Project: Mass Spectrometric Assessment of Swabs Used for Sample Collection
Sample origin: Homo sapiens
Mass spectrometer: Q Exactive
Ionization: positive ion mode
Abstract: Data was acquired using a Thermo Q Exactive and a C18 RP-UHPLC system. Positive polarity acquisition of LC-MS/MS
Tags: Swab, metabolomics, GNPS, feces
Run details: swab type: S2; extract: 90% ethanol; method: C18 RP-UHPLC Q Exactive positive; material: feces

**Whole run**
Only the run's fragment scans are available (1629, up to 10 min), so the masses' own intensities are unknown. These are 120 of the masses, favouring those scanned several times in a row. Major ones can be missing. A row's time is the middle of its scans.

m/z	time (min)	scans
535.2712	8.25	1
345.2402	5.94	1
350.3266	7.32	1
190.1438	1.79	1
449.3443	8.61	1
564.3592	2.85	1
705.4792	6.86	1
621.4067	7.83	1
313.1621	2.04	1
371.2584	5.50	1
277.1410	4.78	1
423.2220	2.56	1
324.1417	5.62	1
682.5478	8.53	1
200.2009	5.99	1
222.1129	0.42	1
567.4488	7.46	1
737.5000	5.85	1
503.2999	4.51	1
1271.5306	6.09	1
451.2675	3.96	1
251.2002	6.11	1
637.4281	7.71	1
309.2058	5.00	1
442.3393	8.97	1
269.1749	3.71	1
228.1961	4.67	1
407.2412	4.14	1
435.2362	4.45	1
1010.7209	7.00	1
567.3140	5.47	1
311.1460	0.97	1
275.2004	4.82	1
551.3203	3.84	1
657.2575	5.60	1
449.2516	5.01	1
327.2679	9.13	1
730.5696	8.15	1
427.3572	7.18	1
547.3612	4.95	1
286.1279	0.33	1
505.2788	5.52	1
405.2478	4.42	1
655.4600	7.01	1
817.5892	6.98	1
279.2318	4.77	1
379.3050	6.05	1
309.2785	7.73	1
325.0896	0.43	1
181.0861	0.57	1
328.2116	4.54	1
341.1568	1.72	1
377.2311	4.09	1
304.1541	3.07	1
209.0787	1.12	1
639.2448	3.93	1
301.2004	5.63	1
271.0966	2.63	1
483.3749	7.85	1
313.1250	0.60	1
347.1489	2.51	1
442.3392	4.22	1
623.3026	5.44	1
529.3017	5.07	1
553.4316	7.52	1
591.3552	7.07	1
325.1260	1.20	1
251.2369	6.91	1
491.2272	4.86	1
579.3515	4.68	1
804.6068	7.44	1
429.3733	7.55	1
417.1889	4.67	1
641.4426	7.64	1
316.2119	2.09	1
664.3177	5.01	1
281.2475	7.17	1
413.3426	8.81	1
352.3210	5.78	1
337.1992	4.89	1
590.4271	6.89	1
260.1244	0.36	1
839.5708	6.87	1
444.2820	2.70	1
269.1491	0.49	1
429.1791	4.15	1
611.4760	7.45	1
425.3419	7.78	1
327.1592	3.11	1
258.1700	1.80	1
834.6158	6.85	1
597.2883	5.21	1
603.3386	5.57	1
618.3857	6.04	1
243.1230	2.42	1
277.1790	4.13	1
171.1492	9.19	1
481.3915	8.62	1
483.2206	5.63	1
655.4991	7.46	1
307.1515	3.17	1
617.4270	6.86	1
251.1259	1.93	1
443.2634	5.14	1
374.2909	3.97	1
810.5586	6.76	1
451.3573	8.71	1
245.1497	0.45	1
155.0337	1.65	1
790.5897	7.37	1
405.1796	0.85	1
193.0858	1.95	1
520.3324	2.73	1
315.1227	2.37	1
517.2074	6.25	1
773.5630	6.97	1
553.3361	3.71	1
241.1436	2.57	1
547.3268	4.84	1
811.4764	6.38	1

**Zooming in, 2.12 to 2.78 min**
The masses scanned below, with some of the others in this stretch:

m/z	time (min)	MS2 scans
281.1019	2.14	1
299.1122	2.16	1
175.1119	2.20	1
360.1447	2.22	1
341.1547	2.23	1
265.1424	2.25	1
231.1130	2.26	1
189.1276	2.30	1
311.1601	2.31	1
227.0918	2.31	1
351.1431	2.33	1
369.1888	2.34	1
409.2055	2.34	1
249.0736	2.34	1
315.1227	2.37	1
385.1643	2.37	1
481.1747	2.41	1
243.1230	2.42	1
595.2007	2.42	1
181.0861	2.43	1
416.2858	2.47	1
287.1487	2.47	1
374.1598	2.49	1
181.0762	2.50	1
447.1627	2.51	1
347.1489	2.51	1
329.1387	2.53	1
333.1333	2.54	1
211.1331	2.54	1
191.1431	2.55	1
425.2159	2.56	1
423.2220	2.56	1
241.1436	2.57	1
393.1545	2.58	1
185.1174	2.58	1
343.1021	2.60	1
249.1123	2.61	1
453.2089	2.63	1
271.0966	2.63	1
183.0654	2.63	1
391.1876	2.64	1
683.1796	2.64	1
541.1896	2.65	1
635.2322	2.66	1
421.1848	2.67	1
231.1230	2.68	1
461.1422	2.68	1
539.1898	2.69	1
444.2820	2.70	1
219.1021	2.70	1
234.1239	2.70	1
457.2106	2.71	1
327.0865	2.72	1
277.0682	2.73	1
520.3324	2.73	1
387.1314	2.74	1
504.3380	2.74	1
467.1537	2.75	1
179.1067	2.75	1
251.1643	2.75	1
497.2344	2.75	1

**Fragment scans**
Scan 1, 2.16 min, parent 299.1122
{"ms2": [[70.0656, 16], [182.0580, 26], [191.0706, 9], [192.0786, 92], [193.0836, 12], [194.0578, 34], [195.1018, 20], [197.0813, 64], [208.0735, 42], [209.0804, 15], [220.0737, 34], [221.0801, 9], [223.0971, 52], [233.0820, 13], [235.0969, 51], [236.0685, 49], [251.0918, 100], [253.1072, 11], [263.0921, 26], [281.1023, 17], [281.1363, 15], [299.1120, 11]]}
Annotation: C14H19O7+ fits the precursor's mass; [M+H]+ of C14H18O7. Structure not assigned.
Peaks: 182.0580 C9H10O4+•; 191.0706 C11H11O3+; 192.0786 C11H12O3+•; 194.0578 C10H10O4+•; 195.1018 C11H15O3+; 197.0813 C10H13O4+; 208.0735 C11H12O4+•; 209.0804 C11H13O4+; 220.0737 C12H12O4+•; 223.0971 C12H15O4+; 233.0820 C13H13O4+; 235.0969 C13H15O4+; 236.0685 C12H12O5+•; 251.0918 C13H15O5+; 253.1072 C13H17O5+; 263.0921 C14H15O5+; 281.1023 C14H17O6+; 299.1120 precursor

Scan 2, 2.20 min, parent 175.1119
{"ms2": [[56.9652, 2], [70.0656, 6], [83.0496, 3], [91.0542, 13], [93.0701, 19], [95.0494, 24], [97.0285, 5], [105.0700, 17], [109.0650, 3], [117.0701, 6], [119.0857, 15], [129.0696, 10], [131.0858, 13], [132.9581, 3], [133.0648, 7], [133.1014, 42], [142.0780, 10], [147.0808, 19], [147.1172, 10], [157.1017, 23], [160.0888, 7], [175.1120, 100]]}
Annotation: Precursor loses H2O to 157.1017, CO to 147.1172, C2H4 to 147.0808, C2H2O to 133.1014. Low-mass fragments fit 157.1017 C12H13+, 147.1172 C11H15+, 133.1014 C10H13+, 131.0858 C10H11+, 129.0696 C10H9+, 119.0857 C9H11+, 117.0701 C9H9+, 109.0650 C7H9O+, 105.0700 C8H9+, 95.0494 C6H7O+, 93.0701 C7H9+, 91.0542 C7H7+, 83.0496 C5H7O+.

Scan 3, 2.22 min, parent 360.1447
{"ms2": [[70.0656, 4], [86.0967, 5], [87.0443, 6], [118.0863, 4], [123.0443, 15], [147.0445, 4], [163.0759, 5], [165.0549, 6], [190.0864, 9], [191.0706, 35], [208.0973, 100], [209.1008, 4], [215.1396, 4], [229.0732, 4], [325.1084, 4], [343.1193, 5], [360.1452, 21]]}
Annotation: Composition C19H22NO6+; not identified further. Estimated probability 0.99. Likely class: Flavonoids.
Peaks: 70.0656 C4H8N+; 86.0967 C5H12N+; 87.0443 C4H7O2+; 118.0863 C5H12NO2+; 123.0443 C7H7O2+; 163.0759 C10H11O2+; 165.0549 C9H9O3+; 190.0864 C11H12NO2+; 191.0706 C11H11O3+; 208.0973 C11H14NO3+; 325.1084 C19H17O5+; 343.1193 C19H19O6+; 360.1452 precursor

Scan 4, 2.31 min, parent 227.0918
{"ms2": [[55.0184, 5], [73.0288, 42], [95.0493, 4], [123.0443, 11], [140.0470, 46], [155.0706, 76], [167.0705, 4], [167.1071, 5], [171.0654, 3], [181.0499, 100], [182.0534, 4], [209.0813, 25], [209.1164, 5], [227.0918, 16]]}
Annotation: [M+H]+ of C11H14O5, probably COc1cc(C(=O)CCO)cc(OC)c1O. Estimated probability 0.73. Likely class: Organooxygen compounds.
Structure candidates for C11H14O5 [M+H]+, most likely first: 0.73 COc1cc(C(=O)CCO)cc(OC)c1O; 0.27 something else
Peaks: 55.0184 C3H3O+; 73.0288 C3H5O2+; 95.0493 C6H7O+; 123.0443 C7H7O2+; 140.0470 C7H8O3+•; 155.0706 C8H11O3+ from *c1cc(OC)c(O)c(OC)c1; 167.0705 C9H11O3+; 181.0499 C9H9O4+; 209.0813 C11H13O4+; 227.0918 precursor

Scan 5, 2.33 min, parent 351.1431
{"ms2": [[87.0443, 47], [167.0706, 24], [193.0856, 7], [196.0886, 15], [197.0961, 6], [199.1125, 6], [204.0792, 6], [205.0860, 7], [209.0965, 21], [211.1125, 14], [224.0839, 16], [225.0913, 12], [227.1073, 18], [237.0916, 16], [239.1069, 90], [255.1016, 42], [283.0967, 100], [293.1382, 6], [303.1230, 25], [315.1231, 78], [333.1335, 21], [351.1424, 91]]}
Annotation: Formula C18H22O7 ([M+H]+), rings plus double bonds: 8. No structure assigned.
Peaks: 87.0443 C4H7O2+; 167.0706 C9H11O3+; 193.0856 C11H13O3+; 196.0886 C14H12O+•; 197.0961 C14H13O+; 199.1125 C14H15O+; 205.0860 C12H13O3+; 209.0965 C15H13O+; 211.1125 C15H15O+; 224.0839 C15H12O2+•; 225.0913 C15H13O2+; 227.1073 C15H15O2+; 237.0916 C16H13O2+; 239.1069 C16H15O2+; 255.1016 C16H15O3+; 283.0967 C17H15O4+; 293.1382 C16H21O5+; 303.1230 C17H19O5+; 315.1231 C18H19O5+; 333.1335 C18H21O6+; 351.1424 precursor

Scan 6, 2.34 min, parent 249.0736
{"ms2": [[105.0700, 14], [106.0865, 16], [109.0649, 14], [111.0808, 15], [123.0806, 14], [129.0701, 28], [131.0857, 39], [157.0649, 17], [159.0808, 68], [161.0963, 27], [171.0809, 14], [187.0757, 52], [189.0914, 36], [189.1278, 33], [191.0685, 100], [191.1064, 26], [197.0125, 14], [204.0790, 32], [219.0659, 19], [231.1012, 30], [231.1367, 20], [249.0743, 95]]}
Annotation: Appears at about the same time as scan 4, and the two masses fit one molecule, C11H14O5, as [M+H]+ there and [M+Na]+ here. The ion is then C11H14NaO5+.
Peaks: 105.0700 C8H9+; 109.0649 C7H9O+; 111.0808 C7H11O+; 123.0806 C8H11O+; 129.0701 C10H9+; 131.0857 C10H11+; 157.0649 C11H9O+; 191.0685 C9H12NaO3+; 249.0743 precursor

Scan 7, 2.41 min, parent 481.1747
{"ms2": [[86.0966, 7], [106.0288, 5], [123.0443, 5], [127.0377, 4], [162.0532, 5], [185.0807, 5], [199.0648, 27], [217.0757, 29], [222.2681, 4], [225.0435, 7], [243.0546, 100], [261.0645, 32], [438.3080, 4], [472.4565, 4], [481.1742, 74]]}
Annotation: Low-mass fragments fit 86.0966 C5H12N+. Ranked ion formulas (unconfirmed): C21H29N4O7S+ 0.09.

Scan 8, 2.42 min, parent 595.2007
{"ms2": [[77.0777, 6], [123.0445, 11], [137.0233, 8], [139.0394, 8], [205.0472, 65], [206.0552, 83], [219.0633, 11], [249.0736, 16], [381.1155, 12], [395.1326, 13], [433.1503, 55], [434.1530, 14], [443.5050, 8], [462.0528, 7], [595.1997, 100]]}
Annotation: C26H36NaO14+; most likely C26H36O14 as [M+Na]+. No structure assigned. Estimated probability 0.97. Likely class: Lignan glycosides.
Structure candidates for C26H36O14 [M+Na]+, most likely first: 0.20 COc1cc(CO)cc(OC)c1OC(CO)C(O)c1cc(OC)c(OC2OC(CO)C(O)C(O)C2O)c(OC)c1 (in silico); 0.80 something else
Peaks: 123.0445 C7H7O2+; 137.0233 C7H5O3+; 139.0394 C7H7O3+; 205.0472 C9H10NaO4+; 206.0552 C9H11NaO4+•; 219.0633 C10H12NaO4+; 249.0736 C11H14NaO5+; 381.1155 C16H22NaO9+; 433.1503 C22H25O9+; 595.1997 precursor

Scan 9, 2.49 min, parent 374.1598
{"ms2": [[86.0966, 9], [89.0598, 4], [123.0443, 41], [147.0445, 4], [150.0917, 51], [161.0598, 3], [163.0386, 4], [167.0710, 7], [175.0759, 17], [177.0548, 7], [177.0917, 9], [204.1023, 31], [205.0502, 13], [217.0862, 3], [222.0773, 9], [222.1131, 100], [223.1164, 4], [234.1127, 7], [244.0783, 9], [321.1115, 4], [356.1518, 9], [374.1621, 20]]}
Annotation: C20H24NO6+; most likely C20H23NO6 as [M+H]+. No structure assigned. Estimated probability 0.92.
Peaks: 86.0966 C5H12N+; 123.0443 C7H7O2+; 150.0917 C9H12NO+; 167.0710 C9H11O3+; 175.0759 C11H11O2+; 177.0548 C10H9O3+; 177.0917 C11H13O2+; 204.1023 C12H14NO2+; 205.0502 C11H9O4+; 222.0773 C11H12NO4+; 222.1131 C12H16NO3+; 234.1127 C13H16NO3+; 374.1621 precursor

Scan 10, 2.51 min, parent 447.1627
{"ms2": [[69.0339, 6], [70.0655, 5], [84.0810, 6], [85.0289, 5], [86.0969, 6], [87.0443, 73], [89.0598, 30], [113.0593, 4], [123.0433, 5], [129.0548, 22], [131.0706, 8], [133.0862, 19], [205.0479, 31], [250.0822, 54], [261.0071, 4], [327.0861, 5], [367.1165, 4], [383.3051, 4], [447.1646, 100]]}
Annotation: Best ion formula, uncertain: C21H28NaO9+. Estimated probability 0.70.
Peaks: 69.0339 C4H5O+; 85.0289 C4H5O2+; 87.0443 C4H7O2+; 89.0598 C4H9O2+; 113.0593 C6H9O2+; 123.0433 C7H7O2+; 129.0548 C6H9O3+; 131.0706 C6H11O3+; 133.0862 C6H13O3+; 205.0479 C9H10NaO4+; 250.0822 C11H15NaO5+•; 327.0861 C18H15O6+; 447.1646 precursor

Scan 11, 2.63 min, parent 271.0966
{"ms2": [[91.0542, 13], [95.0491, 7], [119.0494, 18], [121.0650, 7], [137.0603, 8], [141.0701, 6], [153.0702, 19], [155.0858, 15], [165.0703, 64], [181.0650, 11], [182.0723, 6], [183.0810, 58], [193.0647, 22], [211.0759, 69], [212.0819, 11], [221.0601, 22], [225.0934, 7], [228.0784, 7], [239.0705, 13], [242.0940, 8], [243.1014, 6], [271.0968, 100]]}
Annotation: Tentatively COc1cc(C=Cc2ccc(O)c(C=O)c2)ccc1O or a related isomer (C16H14O4, [M+H]+). Estimated probability 0.50. Likely class: Stilbenes.
Structure candidates for C16H14O4 [M+H]+, most likely first: 0.12 COc1cc(C=Cc2ccc(O)c(C=O)c2)ccc1O; 0.05 COc1cc(C=Cc2ccc(O)cc2)cc(C=O)c1O (in silico); 0.83 something else
Peaks: 91.0542 C7H7+; 95.0491 C6H7O+; 119.0494 C8H7O+; 121.0650 C8H9O+; 137.0603 C8H9O2+; 141.0701 C11H9+; 153.0702 C12H9+; 155.0858 C12H11+; 165.0703 C13H9+; 181.0650 C13H9O+; 183.0810 C13H11O+; 193.0647 C14H9O+; 211.0759 C14H11O2+; 221.0601 C15H9O2+; 239.0705 C15H11O3+; 242.0940 C15H14O3+•; 243.1014 C15H15O3+; 271.0968 precursor

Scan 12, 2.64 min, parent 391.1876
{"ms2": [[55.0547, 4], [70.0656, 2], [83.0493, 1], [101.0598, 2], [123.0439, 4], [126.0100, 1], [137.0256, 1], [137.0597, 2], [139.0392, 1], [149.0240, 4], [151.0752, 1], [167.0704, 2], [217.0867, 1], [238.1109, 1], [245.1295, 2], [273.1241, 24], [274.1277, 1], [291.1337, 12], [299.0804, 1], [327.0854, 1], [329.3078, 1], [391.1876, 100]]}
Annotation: Low-mass fragments fit 139.0392 C7H7O3+, 101.0598 C5H9O2+, 83.0493 C5H7O+, 70.0656 C4H8N+, 55.0547 C4H7+.

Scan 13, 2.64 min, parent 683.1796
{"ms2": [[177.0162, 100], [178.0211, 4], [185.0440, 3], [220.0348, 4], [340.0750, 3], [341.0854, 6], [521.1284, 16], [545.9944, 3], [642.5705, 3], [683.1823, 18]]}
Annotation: C28H36NaO18+; most likely C28H36O18 as [M+Na]+. No structure assigned. Estimated probability 0.87. Likely class: Tannins.
Structure candidates for C28H36O18 [M+Na]+, most likely first: 0.14 COc1cc(C(=O)OCC2OC(Oc3cc(O)c(OC4OC(CO)C(O)C(O)C4O)c(OC)c3)C(O)C(O)C2O)cc(OC)c1O (in silico); 0.03 COc1cc(C(=O)OCC2OC(Oc3c(O)cc(OC4OC(CO)C(O)C(O)C4O)cc3OC)C(O)C(O)C2O)cc(OC)c1O (in silico); 0.83 something else
Peaks: 177.0162 C7H6NaO4+; 341.0854 C13H18NaO9+; 521.1284 C22H26NaO13+; 683.1823 precursor

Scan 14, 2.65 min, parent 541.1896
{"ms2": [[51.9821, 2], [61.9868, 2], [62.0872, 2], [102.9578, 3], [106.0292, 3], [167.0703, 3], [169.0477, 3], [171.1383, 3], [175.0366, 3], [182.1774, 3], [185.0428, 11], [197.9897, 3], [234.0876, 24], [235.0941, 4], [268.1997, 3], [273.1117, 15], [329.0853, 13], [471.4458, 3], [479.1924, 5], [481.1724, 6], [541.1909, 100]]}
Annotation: Best ion formula, uncertain: C23H34NaO13+. Estimated probability 0.87.
Peaks: 167.0703 C9H11O3+; 169.0477 C6H10NaO4+; 171.1383 C10H19O2+; 175.0366 C8H8NaO3+; 185.0428 C6H10NaO5+; 234.0876 C11H15NaO4+•; 235.0941 C11H16NaO4+; 273.1117 C16H17O4+; 329.0853 C12H18NaO9+; 481.1724 C23H29O11+; 541.1909 precursor

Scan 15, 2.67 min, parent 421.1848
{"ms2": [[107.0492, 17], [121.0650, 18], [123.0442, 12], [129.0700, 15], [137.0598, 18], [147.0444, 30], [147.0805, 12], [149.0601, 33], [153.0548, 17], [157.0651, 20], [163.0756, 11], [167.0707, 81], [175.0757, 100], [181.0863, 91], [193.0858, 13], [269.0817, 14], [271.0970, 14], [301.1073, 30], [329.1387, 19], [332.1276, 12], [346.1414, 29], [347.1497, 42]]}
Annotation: C22H29O8+; most likely C22H28O8 as [M+H]+. No structure assigned. Estimated probability 0.84.
Peaks: 107.0492 C7H7O+; 121.0650 C8H9O+; 123.0442 C7H7O2+; 129.0700 C10H9+; 137.0598 C8H9O2+; 147.0444 C9H7O2+; 147.0805 C10H11O+; 149.0601 C9H9O2+; 153.0548 C8H9O3+; 157.0651 C11H9O+; 163.0756 C10H11O2+; 167.0707 C9H11O3+; 175.0757 C11H11O2+; 181.0863 C10H13O3+; 193.0858 C11H13O3+; 271.0970 C16H15O4+; 301.1073 C17H17O5+; 329.1387 C19H21O5+; 346.1414 C19H22O6+•; 347.1497 C19H23O6+

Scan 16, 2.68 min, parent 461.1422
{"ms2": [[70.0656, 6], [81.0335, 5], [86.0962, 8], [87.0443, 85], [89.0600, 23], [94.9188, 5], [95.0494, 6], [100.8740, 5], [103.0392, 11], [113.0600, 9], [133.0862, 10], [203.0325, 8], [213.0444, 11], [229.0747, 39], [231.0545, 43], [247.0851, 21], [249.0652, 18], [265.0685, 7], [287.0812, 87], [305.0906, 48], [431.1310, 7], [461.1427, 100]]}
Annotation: Low-mass fragments fit 133.0862 C6H13O3+, 113.0600 C6H9O2+, 103.0392 C4H7O3+, 95.0494 C6H7O+, 89.0600 C4H9O2+, 87.0443 C4H7O2+, 86.0962 C5H12N+, 81.0335 C5H5O+, 70.0656 C4H8N+.

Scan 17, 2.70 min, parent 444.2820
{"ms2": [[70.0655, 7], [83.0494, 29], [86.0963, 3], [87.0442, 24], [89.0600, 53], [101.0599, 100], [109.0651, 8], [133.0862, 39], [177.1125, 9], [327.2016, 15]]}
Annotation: C19H42NO10+; most likely C19H38O10 as [M+NH4]+. No structure assigned. Estimated probability 0.81.
Peaks: 83.0494 C5H7O+; 87.0442 C4H7O2+; 89.0600 C4H9O2+; 101.0599 C5H9O2+; 109.0651 C7H9O+; 133.0862 C6H13O3+; 177.1125 C8H17O4+; 327.2016 C14H31O8+

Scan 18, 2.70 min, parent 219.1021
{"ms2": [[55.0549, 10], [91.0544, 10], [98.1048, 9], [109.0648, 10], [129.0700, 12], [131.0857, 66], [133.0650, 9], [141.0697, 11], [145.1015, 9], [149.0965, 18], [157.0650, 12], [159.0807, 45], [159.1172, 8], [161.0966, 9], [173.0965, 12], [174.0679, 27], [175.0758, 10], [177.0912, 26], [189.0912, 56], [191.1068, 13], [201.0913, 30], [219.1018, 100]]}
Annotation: Composition C13H15O3+; not identified further. A better scan would help confirm this. Estimated probability 0.95.
Peaks: 55.0549 C4H7+; 91.0544 C7H7+; 109.0648 C7H9O+; 129.0700 C10H9+; 131.0857 C10H11+; 133.0650 C9H9O+; 141.0697 C11H9+; 145.1015 C11H13+; 149.0965 C10H13O+; 157.0650 C11H9O+; 159.0807 C11H11O+; 161.0966 C11H13O+; 173.0965 C12H13O+; 174.0679 C11H10O2+•; 175.0758 C11H11O2+; 177.0912 C11H13O2+; 189.0912 C12H13O2+; 191.1068 C12H15O2+; 201.0913 C13H13O2+; 219.1018 precursor

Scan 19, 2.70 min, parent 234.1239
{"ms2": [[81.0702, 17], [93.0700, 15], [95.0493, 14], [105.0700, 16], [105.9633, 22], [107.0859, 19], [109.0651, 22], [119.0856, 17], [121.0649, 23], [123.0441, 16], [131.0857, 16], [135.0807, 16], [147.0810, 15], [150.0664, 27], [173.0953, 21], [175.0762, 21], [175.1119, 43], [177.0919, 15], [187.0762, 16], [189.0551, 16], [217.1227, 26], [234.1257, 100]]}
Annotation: Low-mass fragments fit 135.0807 C9H11O+, 131.0857 C10H11+, 123.0441 C7H7O2+, 121.0649 C8H9O+, 119.0856 C9H11+, 109.0651 C7H9O+, 107.0859 C8H11+, 105.0700 C8H9+, 95.0493 C6H7O+, 93.0700 C7H9+, 81.0702 C6H9+.

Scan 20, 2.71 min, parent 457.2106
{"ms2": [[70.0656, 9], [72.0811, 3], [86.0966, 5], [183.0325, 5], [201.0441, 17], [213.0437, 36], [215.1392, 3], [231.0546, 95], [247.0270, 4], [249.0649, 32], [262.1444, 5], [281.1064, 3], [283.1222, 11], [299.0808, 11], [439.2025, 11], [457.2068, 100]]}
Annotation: Low-mass fragments fit 86.0966 C5H12N+, 70.0656 C4H8N+. Ranked ion formulas (unconfirmed): C20H33N4O6S+ 0.09.

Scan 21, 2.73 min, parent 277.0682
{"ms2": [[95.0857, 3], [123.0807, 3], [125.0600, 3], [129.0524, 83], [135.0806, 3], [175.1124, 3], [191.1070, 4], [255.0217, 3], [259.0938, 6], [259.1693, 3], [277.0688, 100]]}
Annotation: C12H14NaO6+; most likely C12H14O6 as [M+Na]+. No structure assigned. Estimated probability 0.98. Likely class: Benzene and substituted derivatives.
Peaks: 125.0600 C7H9O2+; 129.0524 C4H10NaO3+; 277.0688 precursor

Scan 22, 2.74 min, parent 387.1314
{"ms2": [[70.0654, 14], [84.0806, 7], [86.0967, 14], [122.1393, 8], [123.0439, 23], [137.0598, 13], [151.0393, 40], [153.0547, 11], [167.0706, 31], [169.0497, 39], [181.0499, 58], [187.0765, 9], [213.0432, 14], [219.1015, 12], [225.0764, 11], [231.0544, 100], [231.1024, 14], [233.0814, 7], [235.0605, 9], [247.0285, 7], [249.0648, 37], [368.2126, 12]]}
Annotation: Low-mass fragments fit 153.0547 C8H9O3+, 86.0967 C5H12N+, 84.0806 C5H10N+, 70.0654 C4H8N+.

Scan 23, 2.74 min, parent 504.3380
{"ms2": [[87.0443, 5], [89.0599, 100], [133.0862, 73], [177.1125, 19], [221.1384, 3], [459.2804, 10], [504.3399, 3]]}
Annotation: Tentatively CCOCCOCCOCCOCCOCCOCCOCCOCCOCCOCCO (C22H46O11, [M+NH4]+). Estimated probability 0.64. Likely class: Organooxygen compounds.
Structure candidates for C22H46O11 [M+NH4]+, most likely first: 0.64 CCOCCOCCOCCOCCOCCOCCOCCOCCOCCOCCO; 0.03 OCCOCCOCCOCCOCCCCOCCOCCOCCOCCOCCO; 0.33 something else
Peaks: 87.0443 C4H7O2+; 89.0599 C4H9O2+; 133.0862 C6H13O3+; 177.1125 C8H17O4+; 459.2804 C20H43O11+; 504.3399 precursor

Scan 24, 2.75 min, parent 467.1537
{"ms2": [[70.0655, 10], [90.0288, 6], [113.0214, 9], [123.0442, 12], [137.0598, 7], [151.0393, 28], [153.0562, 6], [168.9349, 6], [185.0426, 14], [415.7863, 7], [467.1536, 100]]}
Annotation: Low-mass fragments fit 123.0442 C7H7O2+, 70.0655 C4H8N+.

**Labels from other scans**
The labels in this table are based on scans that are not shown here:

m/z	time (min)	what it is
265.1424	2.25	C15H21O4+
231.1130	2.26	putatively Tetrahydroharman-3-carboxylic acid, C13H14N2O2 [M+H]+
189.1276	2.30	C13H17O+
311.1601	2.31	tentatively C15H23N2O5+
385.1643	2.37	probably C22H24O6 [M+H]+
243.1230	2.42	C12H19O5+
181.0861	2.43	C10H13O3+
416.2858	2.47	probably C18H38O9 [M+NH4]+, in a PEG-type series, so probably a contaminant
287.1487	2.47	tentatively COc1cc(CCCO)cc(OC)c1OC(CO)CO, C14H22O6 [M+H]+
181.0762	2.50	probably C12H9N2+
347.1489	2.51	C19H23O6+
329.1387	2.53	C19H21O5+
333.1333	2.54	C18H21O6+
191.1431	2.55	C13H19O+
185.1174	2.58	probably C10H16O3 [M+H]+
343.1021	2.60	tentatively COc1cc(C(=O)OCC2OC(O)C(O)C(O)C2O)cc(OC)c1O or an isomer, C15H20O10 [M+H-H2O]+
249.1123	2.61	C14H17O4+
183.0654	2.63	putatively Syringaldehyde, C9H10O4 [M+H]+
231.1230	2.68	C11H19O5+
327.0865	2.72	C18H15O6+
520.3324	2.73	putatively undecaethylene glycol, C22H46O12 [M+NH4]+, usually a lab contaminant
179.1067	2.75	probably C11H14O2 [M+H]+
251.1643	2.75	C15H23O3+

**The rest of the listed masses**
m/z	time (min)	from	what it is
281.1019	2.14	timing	probably [M+H-H2O]+ of the molecule that gives 299.1122 (C14H18O7)
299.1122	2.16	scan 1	probably C14H18O7 [M+H]+
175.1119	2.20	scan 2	unknown
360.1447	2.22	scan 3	C19H22NO6+
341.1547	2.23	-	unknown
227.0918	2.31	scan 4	likely COc1cc(C(=O)CCO)cc(OC)c1O, C11H14O5 [M+H]+
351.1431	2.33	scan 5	probably C18H22O7 [M+H]+
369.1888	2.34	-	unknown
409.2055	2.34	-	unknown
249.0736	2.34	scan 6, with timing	probably [M+Na]+ of the molecule that gives 227.0918 (likely COc1cc(C(=O)CCO)cc(OC)c1O)
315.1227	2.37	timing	probably [M+H-2H2O]+ of the molecule that gives 351.1431 (C18H22O7)
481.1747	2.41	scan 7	unknown
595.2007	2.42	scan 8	probably C26H36O14 [M+Na]+
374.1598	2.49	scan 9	probably C20H23NO6 [M+H]+
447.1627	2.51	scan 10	tentatively C21H28NaO9+
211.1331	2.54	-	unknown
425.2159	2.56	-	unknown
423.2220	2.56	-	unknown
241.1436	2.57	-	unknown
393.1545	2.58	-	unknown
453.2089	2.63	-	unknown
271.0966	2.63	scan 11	tentatively COc1cc(C=Cc2ccc(O)c(C=O)c2)ccc1O or an isomer, C16H14O4 [M+H]+
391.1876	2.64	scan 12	unknown
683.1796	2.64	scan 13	probably C28H36O18 [M+Na]+
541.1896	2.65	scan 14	tentatively C23H34NaO13+
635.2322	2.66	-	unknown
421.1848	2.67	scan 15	probably C22H28O8 [M+H]+
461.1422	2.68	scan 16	unknown
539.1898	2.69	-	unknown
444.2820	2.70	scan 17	probably C19H38O10 [M+NH4]+
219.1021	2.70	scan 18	probably C13H15O3+
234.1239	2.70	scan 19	unknown
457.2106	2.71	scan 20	unknown
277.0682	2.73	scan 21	probably C12H14O6 [M+Na]+
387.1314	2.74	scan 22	unknown
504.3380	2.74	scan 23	tentatively CCOCCOCCOCCOCCOCCOCCOCCOCCOCCOCCO, C22H46O11 [M+NH4]+, usually a lab contaminant
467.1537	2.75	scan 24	unknown
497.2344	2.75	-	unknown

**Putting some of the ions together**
- At 2.16 min, 2 masses probably come from one molecule, C14H18O7: 299.1122 [M+H]+ and 281.1019 [M+H-H2O]+.
- At 2.31 min, 2 masses probably come from one molecule, likely COc1cc(C(=O)CCO)cc(OC)c1O (C11H14O5): 227.0918 [M+H]+ and 249.0736 [M+Na]+.
- At 2.33 min, 2 masses probably come from one molecule, C18H22O7: 351.1431 [M+H]+ and 315.1227 [M+H-2H2O]+.